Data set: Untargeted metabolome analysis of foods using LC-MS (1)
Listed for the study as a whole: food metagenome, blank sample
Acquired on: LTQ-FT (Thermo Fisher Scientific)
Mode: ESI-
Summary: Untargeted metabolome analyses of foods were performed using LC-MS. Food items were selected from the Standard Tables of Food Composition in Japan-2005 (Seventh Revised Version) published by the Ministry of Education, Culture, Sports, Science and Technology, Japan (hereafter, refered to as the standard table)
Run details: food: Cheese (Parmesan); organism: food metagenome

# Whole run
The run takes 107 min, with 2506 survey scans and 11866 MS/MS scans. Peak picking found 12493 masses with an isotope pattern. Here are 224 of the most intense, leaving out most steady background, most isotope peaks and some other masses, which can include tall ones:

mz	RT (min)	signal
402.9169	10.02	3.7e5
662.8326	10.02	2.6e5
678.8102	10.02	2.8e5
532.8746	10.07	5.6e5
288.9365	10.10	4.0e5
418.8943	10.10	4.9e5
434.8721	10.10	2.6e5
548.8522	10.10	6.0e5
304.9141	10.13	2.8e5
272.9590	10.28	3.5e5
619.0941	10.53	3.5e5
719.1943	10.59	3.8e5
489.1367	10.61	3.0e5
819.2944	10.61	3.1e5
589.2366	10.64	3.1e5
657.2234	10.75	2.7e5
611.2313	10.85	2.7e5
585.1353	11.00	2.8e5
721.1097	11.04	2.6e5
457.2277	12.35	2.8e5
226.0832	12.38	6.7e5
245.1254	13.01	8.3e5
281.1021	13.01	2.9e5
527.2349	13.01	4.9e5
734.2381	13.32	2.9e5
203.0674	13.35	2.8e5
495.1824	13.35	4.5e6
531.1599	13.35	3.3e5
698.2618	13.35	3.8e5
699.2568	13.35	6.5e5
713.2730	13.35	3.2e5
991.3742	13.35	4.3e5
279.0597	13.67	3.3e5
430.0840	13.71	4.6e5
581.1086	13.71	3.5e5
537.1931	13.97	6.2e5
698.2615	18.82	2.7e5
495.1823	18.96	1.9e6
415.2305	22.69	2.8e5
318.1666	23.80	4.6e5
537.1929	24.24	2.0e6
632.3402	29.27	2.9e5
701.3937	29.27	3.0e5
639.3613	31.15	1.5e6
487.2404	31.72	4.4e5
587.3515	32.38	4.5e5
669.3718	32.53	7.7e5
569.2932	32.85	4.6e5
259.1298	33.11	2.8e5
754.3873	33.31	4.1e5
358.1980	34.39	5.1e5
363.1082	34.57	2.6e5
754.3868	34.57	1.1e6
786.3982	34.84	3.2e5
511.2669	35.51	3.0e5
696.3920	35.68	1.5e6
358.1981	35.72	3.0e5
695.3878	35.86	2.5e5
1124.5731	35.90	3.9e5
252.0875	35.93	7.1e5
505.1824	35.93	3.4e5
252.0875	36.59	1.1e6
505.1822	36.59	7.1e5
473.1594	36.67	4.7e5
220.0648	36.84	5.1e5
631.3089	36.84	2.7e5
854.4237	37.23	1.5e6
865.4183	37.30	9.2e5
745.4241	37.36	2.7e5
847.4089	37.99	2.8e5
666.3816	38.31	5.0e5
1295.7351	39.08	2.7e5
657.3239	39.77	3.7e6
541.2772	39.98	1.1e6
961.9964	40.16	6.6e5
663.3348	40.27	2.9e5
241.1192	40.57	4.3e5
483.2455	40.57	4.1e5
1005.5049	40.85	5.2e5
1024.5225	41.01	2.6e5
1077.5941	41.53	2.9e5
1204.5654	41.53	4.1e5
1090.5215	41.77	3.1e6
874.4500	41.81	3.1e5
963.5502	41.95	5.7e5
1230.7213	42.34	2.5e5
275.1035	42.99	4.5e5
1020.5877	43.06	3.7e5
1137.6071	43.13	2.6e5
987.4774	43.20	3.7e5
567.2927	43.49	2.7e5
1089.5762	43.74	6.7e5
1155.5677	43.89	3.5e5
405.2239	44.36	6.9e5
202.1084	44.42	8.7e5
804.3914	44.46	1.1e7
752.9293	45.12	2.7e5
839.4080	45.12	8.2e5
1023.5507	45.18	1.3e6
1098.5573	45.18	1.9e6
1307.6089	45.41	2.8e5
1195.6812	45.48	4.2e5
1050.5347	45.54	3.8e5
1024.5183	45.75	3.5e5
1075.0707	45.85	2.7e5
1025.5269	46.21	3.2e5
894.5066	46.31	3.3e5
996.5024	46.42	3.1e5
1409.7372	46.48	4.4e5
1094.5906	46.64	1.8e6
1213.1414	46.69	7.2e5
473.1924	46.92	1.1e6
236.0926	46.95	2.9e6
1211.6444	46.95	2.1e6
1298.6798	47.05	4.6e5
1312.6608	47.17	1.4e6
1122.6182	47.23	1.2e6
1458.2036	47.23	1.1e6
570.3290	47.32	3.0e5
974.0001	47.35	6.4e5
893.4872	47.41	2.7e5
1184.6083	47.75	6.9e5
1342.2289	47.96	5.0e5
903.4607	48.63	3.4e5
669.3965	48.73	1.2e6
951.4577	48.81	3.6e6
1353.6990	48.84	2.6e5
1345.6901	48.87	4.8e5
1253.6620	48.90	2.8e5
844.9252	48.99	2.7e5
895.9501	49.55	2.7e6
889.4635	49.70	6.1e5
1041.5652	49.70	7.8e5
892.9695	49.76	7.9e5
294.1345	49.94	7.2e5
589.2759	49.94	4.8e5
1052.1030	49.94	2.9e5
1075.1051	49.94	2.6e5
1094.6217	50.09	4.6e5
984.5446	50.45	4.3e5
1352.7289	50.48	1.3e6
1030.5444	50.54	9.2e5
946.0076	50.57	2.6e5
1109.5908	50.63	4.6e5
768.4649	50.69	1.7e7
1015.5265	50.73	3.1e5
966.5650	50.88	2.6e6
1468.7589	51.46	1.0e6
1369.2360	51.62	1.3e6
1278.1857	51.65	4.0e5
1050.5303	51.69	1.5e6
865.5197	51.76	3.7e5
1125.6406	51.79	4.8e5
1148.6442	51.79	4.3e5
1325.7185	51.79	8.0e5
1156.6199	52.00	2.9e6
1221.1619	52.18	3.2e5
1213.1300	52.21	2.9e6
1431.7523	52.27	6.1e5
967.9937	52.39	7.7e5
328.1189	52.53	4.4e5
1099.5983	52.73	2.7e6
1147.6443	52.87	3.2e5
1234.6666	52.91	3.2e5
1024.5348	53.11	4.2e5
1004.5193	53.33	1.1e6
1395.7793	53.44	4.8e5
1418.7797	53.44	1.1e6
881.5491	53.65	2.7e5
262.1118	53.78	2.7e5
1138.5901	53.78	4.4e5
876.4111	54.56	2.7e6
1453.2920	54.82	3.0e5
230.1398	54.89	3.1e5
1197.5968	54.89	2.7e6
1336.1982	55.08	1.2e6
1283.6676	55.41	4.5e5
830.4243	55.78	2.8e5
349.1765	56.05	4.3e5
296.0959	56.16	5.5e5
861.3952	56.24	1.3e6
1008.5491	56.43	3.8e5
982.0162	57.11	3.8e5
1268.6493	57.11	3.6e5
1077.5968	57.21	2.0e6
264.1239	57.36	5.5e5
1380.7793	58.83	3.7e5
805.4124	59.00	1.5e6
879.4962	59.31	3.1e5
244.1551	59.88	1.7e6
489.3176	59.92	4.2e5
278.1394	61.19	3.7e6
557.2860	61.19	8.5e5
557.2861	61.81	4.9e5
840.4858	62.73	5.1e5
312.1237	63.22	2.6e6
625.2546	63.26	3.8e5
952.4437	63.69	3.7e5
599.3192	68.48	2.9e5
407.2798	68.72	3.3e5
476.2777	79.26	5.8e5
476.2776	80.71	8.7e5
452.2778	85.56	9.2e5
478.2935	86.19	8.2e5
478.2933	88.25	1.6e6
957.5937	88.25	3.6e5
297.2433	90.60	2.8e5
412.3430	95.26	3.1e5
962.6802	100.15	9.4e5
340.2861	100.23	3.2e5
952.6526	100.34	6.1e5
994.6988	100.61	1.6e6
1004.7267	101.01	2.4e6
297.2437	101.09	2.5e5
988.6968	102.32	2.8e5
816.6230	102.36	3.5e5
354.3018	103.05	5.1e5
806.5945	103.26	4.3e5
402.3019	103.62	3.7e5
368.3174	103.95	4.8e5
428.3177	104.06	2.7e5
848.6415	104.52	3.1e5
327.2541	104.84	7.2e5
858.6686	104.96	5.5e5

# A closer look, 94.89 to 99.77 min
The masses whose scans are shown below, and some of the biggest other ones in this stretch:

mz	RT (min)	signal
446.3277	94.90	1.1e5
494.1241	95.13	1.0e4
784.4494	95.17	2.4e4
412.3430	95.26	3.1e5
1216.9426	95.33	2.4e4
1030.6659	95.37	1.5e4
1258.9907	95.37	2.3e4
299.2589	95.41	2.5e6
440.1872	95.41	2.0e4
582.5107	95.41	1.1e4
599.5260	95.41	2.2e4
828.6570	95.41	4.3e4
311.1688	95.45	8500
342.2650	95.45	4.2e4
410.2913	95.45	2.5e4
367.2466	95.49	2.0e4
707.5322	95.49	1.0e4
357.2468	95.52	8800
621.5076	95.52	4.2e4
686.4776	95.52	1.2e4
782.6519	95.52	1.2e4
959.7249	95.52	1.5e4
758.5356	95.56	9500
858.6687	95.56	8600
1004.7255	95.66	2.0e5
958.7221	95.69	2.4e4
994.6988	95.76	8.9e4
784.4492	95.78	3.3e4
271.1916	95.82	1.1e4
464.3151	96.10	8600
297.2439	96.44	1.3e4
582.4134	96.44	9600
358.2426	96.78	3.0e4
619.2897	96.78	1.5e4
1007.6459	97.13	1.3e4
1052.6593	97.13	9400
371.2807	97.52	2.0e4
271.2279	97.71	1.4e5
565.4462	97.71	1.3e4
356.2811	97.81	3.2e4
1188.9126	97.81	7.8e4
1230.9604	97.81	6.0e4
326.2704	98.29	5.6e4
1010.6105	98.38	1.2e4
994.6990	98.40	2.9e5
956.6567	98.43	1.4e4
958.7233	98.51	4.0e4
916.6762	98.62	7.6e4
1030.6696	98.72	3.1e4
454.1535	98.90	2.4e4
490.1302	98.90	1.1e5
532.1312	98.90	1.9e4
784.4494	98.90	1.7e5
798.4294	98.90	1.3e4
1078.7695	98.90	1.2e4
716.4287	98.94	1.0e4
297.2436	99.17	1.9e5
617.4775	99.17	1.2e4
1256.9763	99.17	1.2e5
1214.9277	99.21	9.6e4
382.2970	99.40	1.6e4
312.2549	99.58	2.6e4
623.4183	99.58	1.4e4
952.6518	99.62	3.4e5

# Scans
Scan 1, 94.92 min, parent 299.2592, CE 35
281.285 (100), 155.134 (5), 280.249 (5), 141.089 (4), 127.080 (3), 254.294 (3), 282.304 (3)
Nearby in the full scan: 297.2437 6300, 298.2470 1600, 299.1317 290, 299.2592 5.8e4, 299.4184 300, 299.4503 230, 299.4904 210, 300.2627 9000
Ion formula probably C18H35O3-. Some main peaks are unassigned, so the spectrum may be mixed.

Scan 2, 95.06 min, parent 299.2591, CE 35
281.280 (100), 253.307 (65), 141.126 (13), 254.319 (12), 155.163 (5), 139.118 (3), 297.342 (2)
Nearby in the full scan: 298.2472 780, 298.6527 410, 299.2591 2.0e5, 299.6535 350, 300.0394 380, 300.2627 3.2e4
Ion formula probably C18H35O3-. Some main peaks are unassigned, so the spectrum may be mixed.

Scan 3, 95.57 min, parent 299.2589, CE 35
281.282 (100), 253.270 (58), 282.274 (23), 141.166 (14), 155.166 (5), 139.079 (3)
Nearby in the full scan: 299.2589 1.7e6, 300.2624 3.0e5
Ion formula probably C18H35O3-. Some main peaks are unassigned, so the spectrum may be mixed.

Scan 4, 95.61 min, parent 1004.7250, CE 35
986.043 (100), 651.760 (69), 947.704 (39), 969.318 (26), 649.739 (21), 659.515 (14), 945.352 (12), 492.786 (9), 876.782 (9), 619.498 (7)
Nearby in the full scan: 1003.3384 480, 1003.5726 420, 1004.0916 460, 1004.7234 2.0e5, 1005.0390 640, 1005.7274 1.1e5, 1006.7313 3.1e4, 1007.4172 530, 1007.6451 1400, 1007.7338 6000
Ion formula probably C54H102NO15-. This ion alone may not settle the call.

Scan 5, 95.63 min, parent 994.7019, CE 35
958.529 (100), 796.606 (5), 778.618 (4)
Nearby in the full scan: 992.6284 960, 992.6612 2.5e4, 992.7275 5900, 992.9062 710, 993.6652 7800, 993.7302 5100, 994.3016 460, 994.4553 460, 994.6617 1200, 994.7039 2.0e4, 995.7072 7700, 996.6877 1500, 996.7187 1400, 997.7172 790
Ion formula probably C53H101ClNO13-. This ion alone may not settle the call. Some main peaks are unassigned, so the spectrum may be mixed.

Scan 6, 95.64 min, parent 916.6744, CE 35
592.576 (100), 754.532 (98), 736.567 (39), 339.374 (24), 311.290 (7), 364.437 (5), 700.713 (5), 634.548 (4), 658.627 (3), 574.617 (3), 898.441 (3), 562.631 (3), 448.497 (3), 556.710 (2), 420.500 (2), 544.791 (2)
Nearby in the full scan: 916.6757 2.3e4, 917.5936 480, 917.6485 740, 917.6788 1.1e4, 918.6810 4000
Probably Hex2Cer 38:1;O2, C50H95NO13, as [M-H]-.
Peaks:
  754.532 = C38H76NO13- (C12H18 lost)

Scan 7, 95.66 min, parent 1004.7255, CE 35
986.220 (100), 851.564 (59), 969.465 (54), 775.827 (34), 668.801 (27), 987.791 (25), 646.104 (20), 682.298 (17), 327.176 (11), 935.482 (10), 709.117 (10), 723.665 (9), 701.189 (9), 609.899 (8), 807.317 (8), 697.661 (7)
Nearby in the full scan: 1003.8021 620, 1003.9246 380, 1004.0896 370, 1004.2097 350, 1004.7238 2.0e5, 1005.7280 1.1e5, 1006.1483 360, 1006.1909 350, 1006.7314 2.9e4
Ion formula probably C54H102NO15-. This ion alone may not settle the call. Some main peaks are unassigned, so the spectrum may be mixed.

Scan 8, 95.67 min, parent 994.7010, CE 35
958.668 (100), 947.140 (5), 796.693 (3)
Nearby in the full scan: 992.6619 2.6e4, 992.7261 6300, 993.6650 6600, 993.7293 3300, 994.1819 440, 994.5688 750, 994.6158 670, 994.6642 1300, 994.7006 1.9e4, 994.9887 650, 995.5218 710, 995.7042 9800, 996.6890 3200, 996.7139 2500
Ion formula probably C53H101ClNO13-. This ion alone may not settle the call.
Peaks:
  958.668 = C53H97ClNO11- (2 H2O lost)

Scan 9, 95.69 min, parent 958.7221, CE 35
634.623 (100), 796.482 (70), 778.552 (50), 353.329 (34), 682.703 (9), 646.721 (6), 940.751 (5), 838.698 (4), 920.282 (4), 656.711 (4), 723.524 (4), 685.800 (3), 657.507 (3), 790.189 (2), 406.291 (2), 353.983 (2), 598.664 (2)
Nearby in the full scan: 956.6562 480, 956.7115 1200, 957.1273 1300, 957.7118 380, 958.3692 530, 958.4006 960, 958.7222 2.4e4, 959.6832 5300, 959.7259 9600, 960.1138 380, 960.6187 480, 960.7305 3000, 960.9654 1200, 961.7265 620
C53H100NO13-; most likely C53H101NO13 as [M-H]-. No structure assigned.
Peaks:
  838.698 = C46H96NO11- (C7H4O2 lost)
  682.703 = C44H92NO3-
  646.721 = C45H92N-

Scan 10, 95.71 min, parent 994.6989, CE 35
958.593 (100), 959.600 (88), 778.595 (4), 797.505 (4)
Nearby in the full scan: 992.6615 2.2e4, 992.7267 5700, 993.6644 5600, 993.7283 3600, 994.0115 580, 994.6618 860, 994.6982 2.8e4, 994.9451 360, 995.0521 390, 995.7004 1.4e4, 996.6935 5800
Ion formula probably C53H101ClNO13-. This ion alone may not settle the call. Some main peaks are unassigned, so the spectrum may be mixed.

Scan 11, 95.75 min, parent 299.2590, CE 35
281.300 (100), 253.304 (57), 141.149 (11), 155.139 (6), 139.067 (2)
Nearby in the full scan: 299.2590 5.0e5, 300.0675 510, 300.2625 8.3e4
Ion formula probably C18H35O3-. Some main peaks are unassigned, so the spectrum may be mixed.

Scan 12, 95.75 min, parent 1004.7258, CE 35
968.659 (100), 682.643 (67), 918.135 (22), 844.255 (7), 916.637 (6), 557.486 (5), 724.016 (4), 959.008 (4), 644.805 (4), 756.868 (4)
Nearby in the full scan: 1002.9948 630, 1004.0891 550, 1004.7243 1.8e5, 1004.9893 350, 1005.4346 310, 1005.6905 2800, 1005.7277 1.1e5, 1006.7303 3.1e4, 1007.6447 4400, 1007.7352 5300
Ion formula probably C54H102NO15-. This ion alone may not settle the call. Some main peaks are unassigned, so the spectrum may be mixed.

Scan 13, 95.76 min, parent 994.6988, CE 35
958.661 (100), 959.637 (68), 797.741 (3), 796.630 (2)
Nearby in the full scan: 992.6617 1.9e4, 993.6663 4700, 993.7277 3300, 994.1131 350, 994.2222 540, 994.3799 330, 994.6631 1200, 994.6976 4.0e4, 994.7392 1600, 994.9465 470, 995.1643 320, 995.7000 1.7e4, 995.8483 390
A weak lead: Hex2Cer 41:1;O2, C53H101NO13, [M+Cl]-. This ion alone may not settle the call.

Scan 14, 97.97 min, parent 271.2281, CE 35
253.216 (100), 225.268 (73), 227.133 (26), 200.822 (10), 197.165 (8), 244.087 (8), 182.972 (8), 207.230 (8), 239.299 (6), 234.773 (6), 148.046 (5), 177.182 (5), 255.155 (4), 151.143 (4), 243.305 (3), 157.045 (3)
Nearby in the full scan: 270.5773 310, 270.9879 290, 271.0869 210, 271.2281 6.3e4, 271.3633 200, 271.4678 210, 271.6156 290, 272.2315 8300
Ion formula probably C16H31O3-.
Peaks:
  253.216 = C16H29O2- (H2O lost)

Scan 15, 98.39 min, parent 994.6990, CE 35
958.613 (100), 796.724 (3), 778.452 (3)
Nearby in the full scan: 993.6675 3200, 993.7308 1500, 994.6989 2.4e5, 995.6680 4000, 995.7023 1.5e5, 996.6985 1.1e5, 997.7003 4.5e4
Ion formula probably C53H101ClNO13-. This ion alone may not settle the call. Some main peaks are unassigned, so the spectrum may be mixed.

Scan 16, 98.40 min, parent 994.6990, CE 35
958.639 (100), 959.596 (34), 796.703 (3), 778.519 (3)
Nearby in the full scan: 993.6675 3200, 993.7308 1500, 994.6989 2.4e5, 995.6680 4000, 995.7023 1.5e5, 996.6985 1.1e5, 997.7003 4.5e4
Ion formula probably C53H101ClNO13-. This ion alone may not settle the call. Some main peaks are unassigned, so the spectrum may be mixed.

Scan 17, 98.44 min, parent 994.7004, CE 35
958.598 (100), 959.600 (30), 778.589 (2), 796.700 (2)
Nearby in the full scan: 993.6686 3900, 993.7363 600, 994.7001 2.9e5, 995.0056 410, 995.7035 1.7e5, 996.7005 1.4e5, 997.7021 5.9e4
Ion formula probably C53H101ClNO13-. This ion alone may not settle the call. Some main peaks are unassigned, so the spectrum may be mixed.

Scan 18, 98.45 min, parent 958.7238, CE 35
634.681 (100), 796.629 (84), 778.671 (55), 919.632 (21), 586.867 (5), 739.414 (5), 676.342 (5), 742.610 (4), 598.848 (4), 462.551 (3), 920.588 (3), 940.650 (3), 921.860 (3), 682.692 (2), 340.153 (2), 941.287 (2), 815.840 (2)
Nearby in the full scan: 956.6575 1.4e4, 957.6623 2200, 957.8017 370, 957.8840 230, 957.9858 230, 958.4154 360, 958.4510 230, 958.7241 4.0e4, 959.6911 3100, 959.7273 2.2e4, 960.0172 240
Ion formula probably C53H100NO13-. This scan alone may not settle the call.
Peaks:
  796.629 = C46H86NO9- (C7H14O4 lost)

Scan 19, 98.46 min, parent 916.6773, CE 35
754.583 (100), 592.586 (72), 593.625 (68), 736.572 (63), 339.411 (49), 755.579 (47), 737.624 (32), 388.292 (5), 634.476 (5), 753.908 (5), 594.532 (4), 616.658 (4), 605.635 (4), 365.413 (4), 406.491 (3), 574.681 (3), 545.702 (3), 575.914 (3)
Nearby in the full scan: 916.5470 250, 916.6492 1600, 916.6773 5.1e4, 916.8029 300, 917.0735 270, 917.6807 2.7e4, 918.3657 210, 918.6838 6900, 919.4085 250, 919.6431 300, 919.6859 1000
A weak lead: Hex2Cer 38:1;O2, C50H95NO13, [M-H]-.
Peaks:
  755.579 = C47H79O7-
  754.583 = C43H80NO9- (C7H14O4 lost)
  737.624 = C45H85O7- (C5H9NO6 lost)
  736.572 = C43H78NO8- (C7H16O5 lost)
  593.625 = C40H81O2-

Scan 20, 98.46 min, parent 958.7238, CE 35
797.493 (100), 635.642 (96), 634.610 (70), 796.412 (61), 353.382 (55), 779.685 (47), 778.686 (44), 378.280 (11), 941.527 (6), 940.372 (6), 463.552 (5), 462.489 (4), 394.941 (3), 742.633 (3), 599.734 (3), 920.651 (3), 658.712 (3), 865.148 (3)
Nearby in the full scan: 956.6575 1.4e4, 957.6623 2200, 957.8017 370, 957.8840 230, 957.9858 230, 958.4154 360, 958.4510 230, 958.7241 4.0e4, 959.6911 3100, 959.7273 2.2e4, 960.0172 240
Ion formula probably C53H100NO13-.
Peaks:
  779.685 = C52H91O4-
  634.610 = C41H80NO3-
  378.280 = C26H36NO-
  353.382 = C24H49O-

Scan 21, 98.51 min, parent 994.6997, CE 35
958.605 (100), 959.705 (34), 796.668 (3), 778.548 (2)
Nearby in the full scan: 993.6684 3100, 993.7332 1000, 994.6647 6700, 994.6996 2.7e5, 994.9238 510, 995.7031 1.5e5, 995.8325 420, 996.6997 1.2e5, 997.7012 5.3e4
Ion formula probably C53H101ClNO13-. This ion alone may not settle the call. Some main peaks are unassigned, so the spectrum may be mixed.

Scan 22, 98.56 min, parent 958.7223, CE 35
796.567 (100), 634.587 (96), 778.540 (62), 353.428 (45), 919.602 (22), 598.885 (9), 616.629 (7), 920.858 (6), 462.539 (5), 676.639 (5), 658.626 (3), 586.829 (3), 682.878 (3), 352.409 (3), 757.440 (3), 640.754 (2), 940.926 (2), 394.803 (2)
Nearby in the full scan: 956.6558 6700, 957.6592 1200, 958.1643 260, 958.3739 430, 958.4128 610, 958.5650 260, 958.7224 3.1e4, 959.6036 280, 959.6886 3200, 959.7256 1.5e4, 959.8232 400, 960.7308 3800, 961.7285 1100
A weak lead: Hex2Cer 41:1;O2, C53H101NO13, [M-H]-. This scan alone may not settle the call.

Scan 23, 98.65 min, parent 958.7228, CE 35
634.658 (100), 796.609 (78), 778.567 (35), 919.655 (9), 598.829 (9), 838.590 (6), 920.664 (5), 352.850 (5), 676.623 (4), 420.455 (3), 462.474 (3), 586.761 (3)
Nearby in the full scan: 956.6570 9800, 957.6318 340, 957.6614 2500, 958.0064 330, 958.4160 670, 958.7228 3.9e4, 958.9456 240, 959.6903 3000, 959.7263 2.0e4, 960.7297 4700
A weak lead: Hex2Cer 41:1;O2, C53H101NO13, [M-H]-. This scan alone may not settle the call.
Peaks:
  778.567 = C41H80NO12- (C12H20O lost)

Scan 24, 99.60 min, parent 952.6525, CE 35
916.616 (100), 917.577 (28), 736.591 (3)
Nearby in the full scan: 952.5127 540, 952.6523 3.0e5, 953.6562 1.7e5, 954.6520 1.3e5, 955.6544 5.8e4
Ion formula probably C50H95ClNO13-. This ion alone may not settle the call. Some main peaks are unassigned, so the spectrum may be mixed.

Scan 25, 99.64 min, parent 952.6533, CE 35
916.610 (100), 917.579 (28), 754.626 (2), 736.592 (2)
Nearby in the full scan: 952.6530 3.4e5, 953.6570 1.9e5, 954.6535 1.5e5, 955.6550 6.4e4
A weak lead: Hex2Cer 38:1;O2, C50H95NO13, [M+Cl]-. This ion alone may not settle the call.

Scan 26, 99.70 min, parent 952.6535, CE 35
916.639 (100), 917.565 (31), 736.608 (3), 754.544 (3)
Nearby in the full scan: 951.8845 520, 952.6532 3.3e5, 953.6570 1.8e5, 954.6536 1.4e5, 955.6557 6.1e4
Ion formula probably C50H95ClNO13-. This ion alone may not settle the call.

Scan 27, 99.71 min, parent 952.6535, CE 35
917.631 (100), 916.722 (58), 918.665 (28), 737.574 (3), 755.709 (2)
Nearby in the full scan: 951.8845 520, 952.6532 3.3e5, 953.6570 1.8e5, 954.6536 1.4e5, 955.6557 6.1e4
A weak lead: Hex2Cer 38:1;O2, C50H95NO13, [M+Cl]-. This ion alone may not settle the call.

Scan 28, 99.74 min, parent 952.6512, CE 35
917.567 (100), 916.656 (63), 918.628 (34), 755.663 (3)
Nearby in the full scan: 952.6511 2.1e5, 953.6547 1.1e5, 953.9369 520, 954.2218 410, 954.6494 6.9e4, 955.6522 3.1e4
Ion formula probably C50H95ClNO13-. This ion alone may not settle the call. Some main peaks are unassigned, so the spectrum may be mixed.

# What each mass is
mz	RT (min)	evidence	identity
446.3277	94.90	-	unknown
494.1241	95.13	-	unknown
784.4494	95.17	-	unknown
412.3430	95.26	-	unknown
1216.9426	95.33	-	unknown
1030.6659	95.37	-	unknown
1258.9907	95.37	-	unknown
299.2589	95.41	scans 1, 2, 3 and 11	tentatively C18H35O3- (the spectrum may be mixed), which with 367.2466 and 599.5260 fits [M-H]- of C18H36O3
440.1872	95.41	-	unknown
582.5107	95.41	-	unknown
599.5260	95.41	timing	probably [2M-H]- of the molecule that gives 299.2589 (tentatively C18H36O3)
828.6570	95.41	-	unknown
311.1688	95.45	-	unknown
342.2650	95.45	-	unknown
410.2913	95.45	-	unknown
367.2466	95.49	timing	probably [M-H+HCOONa]- of the molecule that gives 299.2589 (tentatively C18H36O3)
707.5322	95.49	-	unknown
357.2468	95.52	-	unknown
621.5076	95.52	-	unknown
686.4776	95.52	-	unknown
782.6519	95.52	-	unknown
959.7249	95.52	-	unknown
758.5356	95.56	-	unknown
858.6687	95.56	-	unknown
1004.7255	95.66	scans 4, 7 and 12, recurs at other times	tentatively C54H102NO15- (perhaps background, or a peak's tail)
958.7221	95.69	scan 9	probably C53H101NO13 [M-H]-
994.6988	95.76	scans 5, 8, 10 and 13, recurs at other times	tentatively Hex2Cer 41:1;O2, C53H101NO13 [M+Cl]- (perhaps background, or a peak's tail)
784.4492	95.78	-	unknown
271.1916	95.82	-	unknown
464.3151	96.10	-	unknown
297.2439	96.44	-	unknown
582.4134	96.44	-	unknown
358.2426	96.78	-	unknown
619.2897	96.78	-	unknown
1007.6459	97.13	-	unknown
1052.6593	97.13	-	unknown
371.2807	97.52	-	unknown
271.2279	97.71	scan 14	tentatively C16H31O3-
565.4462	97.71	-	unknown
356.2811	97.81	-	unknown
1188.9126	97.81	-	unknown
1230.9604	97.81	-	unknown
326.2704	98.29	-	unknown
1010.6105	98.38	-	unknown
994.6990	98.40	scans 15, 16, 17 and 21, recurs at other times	tentatively C53H101ClNO13- (the spectrum may be mixed) (perhaps background, or a peak's tail)
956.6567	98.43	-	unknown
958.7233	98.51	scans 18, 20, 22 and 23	tentatively Hex2Cer 41:1;O2, C53H101NO13 [M-H]-
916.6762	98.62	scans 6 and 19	likely Hex2Cer 38:1;O2, C50H95NO13 [M-H]-
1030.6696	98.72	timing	probably [M+CF3COO]- of the molecule that gives 916.6762 (likely Hex2Cer 38:1;O2)
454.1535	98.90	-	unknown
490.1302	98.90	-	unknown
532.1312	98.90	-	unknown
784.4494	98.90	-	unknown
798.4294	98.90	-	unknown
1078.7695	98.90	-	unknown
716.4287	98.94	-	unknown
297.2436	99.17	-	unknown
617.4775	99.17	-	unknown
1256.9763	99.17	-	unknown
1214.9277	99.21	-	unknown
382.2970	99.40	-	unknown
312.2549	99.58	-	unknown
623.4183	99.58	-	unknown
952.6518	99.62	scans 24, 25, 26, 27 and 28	tentatively Hex2Cer 38:1;O2, C50H95NO13 [M+Cl]-

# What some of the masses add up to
- At 95.41 min, 3 masses probably come from one molecule, C18H36O3: 299.2589 [M-H]-, 367.2466 [M-H+HCOONa]- and 599.5260 [2M-H]-.
- At 98.62 min, 2 masses probably come from one molecule, likely Hex2Cer 38:1;O2 (C50H95NO13): 916.6762 [M-H]- and 1030.6696 [M+CF3COO]-.